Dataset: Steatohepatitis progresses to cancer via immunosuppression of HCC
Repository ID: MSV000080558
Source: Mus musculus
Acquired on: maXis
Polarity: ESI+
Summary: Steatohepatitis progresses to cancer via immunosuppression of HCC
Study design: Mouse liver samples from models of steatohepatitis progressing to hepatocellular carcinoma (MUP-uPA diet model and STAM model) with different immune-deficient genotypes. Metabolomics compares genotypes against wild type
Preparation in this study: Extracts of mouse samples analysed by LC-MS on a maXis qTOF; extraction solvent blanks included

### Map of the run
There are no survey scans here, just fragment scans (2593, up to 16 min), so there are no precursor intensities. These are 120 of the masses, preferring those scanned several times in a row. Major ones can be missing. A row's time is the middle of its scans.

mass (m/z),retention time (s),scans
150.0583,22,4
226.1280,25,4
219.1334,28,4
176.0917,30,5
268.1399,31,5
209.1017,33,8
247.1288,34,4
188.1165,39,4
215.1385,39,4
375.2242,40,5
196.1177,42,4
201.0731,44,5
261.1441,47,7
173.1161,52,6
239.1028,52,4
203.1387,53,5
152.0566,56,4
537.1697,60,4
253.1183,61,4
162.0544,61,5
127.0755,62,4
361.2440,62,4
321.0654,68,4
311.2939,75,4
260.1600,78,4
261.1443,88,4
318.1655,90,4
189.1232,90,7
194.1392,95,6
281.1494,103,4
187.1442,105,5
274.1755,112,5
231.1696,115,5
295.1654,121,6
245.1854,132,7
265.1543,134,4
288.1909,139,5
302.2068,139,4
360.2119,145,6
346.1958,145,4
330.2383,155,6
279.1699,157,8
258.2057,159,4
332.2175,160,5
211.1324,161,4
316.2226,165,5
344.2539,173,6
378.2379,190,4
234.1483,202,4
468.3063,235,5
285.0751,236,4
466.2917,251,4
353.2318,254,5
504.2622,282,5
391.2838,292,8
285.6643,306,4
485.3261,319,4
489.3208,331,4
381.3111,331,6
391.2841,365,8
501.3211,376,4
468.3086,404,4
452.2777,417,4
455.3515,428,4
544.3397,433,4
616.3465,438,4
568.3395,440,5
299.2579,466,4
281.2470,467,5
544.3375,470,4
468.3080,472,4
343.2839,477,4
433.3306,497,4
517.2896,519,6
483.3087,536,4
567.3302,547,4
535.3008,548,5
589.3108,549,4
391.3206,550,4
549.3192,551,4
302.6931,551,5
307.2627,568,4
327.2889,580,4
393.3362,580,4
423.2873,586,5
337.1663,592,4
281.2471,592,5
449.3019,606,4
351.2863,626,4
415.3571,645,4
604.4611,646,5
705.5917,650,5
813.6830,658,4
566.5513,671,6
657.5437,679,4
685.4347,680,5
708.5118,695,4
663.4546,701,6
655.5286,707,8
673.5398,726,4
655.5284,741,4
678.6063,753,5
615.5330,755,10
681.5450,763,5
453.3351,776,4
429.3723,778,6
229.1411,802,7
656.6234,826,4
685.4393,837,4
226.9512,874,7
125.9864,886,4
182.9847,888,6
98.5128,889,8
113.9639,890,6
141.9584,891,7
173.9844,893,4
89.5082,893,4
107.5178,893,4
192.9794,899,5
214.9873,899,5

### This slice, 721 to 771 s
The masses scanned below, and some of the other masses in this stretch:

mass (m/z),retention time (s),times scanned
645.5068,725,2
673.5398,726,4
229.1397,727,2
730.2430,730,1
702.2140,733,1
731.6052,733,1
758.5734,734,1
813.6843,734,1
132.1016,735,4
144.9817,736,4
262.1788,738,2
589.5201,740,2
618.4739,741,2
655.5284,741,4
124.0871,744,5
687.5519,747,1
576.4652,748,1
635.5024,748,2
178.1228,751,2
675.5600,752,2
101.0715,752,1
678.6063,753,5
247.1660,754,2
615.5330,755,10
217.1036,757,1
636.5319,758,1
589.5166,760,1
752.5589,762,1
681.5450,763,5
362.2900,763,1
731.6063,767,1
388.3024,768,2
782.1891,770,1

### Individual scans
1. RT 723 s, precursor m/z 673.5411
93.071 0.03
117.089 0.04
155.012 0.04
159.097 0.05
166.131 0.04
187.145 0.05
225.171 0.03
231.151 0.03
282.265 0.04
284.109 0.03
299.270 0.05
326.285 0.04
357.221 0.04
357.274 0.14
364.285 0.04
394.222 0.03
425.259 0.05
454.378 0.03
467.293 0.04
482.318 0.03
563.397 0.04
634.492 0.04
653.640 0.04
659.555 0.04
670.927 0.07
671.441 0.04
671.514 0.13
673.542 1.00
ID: Composition C42H73O6+; not identified further. This scan alone may not settle the call.

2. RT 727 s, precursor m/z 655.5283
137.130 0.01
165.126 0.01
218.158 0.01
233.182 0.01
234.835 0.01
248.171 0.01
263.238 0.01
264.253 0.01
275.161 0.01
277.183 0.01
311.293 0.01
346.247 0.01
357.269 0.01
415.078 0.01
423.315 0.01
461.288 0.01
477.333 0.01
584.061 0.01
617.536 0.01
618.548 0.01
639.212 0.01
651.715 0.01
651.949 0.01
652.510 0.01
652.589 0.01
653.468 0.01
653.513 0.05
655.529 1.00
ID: Best ion formula, uncertain: C42H71O5+. This ion alone may not settle the call.

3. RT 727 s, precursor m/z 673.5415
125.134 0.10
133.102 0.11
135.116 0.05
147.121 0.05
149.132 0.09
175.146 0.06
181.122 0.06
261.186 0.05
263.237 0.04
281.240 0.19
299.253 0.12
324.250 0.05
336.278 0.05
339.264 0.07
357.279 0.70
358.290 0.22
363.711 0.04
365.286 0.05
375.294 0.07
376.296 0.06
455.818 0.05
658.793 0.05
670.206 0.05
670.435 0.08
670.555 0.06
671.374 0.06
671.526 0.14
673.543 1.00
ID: Best ion formula, uncertain: C42H73O6+.
Assigned peaks:
m/z 673.543 precursor
m/z 357.279 C24H37O2+
m/z 263.237 C18H31O+
m/z 261.186 C17H25O2+
m/z 181.122 C11H17O2+
m/z 149.132 C11H17+
m/z 135.116 C10H15+
m/z 133.102 C10H13+

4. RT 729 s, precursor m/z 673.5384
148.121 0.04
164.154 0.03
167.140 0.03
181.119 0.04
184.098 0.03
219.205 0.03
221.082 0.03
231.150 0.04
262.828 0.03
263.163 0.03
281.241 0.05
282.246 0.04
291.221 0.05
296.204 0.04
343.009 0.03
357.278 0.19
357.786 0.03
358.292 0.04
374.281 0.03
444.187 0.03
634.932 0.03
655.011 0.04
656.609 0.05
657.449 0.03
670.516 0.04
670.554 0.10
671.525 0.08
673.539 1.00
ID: Composition C42H73O6+; not identified further. This scan alone may not settle the call.

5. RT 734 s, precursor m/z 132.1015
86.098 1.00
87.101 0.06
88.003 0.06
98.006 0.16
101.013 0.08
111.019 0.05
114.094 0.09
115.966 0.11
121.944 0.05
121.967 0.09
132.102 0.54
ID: Composition C6H14NO2+; not identified further. This scan alone may not settle the call.

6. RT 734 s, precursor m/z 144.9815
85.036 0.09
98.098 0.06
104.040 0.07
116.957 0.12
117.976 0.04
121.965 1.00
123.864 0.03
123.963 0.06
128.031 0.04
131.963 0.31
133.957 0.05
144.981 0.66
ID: Reads as inorganic or metal-containing ion.

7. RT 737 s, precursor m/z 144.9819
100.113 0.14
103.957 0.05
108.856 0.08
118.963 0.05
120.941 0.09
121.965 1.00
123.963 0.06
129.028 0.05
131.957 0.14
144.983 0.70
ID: Reads as inorganic or metal-containing ion.

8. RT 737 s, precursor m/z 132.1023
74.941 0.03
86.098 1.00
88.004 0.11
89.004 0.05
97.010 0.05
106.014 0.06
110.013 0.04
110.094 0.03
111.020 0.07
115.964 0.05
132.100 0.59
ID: Best ion formula, uncertain: C6H14NO2+. This scan alone may not settle the call.

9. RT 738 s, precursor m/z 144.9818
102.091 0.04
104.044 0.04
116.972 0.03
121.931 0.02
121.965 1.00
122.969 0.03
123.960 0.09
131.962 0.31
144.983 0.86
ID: Reads as inorganic or metal-containing ion.

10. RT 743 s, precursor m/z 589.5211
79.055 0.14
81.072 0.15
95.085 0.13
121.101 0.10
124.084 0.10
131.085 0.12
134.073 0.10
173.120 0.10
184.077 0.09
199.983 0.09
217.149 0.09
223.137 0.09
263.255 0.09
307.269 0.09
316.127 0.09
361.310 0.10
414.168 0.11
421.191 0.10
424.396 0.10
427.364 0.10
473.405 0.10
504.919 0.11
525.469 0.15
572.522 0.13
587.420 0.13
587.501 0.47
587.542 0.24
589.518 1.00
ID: Fragments with one fitting formula: 131.085 C10H11+, 121.101 C9H13+, 95.085 C7H11+, 79.055 C6H7+. No confident formula. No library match.

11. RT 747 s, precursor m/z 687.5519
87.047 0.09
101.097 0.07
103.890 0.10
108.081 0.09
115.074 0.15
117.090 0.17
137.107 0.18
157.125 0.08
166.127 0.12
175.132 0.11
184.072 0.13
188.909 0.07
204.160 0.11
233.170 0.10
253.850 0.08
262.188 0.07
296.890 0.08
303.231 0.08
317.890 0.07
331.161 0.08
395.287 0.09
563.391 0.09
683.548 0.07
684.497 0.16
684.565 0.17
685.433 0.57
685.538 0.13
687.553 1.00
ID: Fragments with one fitting formula: 137.107 C8H13N2+, 108.081 C7H10N+, 101.097 C6H13O+. No confident formula. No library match.

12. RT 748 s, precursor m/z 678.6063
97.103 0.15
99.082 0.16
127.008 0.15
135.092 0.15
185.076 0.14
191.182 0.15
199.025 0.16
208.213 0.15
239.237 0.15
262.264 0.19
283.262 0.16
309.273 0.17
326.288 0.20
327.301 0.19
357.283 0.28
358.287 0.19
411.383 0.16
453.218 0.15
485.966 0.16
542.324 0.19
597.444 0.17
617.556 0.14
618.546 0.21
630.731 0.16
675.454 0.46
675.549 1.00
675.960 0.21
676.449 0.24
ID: Fragments with one fitting formula: 135.092 C8H11N2+. No confident formula. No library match.

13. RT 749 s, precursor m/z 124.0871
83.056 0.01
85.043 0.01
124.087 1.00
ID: Composition C6H10N3+; not identified further. This scan alone may not settle the call.

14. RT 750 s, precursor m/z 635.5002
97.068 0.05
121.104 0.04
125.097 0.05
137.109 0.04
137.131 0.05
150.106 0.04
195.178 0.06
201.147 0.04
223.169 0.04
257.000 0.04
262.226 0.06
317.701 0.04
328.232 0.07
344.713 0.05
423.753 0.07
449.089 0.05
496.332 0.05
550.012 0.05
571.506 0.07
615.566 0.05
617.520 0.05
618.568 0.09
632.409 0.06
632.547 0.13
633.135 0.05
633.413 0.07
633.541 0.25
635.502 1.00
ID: Fragments with one fitting formula: 125.097 C8H13O+. No confident formula. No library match.

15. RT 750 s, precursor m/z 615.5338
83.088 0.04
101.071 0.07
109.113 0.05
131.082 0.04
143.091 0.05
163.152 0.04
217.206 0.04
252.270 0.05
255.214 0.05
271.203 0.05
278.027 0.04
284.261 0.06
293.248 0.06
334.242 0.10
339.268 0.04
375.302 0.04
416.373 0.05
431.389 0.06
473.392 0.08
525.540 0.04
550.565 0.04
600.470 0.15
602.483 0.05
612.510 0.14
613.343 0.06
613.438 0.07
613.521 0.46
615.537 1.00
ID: Best ion formula, uncertain: C40H71O4+.

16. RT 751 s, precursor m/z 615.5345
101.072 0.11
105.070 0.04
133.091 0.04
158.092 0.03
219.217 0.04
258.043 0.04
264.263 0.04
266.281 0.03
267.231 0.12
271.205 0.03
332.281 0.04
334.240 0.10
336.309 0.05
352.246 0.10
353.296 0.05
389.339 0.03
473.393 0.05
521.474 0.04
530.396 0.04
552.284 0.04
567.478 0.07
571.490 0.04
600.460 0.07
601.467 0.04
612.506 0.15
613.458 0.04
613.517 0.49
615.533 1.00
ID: Best ion formula, uncertain: C40H71O4+.

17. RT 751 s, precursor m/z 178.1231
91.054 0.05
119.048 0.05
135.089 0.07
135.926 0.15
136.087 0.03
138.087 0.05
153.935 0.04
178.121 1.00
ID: Composition C11H16NO+; not identified further. This scan alone may not settle the call.

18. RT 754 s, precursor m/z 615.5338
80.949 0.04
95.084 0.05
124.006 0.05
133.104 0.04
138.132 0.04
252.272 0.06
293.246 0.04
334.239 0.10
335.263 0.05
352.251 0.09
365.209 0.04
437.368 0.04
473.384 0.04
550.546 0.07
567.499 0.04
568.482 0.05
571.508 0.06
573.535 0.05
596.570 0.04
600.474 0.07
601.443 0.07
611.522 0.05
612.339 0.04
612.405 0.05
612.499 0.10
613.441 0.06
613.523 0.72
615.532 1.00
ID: Best ion formula, uncertain: C40H71O4+. This scan alone may not settle the call.

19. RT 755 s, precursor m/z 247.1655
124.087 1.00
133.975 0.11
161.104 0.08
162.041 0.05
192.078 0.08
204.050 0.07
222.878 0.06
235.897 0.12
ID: Best ion formula, uncertain: C12H19N6+. This scan alone may not settle the call.
Assigned peaks:
m/z 124.087 C6H10N3+

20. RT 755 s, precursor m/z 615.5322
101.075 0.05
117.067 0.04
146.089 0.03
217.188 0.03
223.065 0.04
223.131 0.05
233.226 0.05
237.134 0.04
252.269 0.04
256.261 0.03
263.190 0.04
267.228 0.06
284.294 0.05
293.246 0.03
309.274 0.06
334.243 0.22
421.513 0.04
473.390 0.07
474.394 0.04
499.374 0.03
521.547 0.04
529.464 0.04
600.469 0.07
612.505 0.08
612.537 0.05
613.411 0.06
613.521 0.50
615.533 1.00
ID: Best ion formula, uncertain: C40H71O4+. This scan alone may not settle the call.

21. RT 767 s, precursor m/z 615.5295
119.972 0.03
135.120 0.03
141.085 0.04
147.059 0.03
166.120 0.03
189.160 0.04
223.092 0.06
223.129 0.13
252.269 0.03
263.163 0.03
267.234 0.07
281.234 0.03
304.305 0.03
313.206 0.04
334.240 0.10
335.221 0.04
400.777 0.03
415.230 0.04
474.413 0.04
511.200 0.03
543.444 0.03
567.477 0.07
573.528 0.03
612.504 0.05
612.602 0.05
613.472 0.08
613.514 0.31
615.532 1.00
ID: Ranked ion formulas (unconfirmed): C35H71N2O6+, score 0.16. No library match.

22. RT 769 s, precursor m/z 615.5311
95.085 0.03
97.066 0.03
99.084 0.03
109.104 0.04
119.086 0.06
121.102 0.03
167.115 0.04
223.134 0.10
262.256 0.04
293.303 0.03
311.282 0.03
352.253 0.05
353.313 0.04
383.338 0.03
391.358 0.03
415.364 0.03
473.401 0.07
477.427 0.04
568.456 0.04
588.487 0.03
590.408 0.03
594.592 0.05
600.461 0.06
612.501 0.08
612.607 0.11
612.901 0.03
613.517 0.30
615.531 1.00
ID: Best ion formula, uncertain: C38H72NaO4+.

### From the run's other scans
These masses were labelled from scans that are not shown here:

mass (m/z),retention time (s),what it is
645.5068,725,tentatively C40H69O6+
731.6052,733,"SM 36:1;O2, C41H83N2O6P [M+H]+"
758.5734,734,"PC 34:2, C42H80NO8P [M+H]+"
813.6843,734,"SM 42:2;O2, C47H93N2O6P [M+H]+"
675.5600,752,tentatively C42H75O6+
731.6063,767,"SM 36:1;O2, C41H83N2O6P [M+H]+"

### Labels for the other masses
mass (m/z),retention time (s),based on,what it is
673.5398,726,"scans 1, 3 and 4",probably C42H73O6+
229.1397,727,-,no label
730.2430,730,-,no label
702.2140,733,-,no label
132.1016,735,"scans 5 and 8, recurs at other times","probably C6H14NO2+ (perhaps background, or a peak's tail)"
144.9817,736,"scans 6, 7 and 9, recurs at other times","probably an inorganic or metal-containing ion (perhaps background, or a peak's tail)"
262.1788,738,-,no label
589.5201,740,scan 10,no label
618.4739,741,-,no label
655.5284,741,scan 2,tentatively C42H71O5+
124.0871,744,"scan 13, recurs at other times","probably C6H10N3+ (perhaps background, or a peak's tail)"
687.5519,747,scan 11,no label
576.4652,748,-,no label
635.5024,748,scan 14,no label
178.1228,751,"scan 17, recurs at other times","probably C11H16NO+ (perhaps background, or a peak's tail)"
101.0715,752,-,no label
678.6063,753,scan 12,no label
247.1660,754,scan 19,tentatively C12H19N6+
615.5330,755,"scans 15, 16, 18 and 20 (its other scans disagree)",tentatively C40H71O4+
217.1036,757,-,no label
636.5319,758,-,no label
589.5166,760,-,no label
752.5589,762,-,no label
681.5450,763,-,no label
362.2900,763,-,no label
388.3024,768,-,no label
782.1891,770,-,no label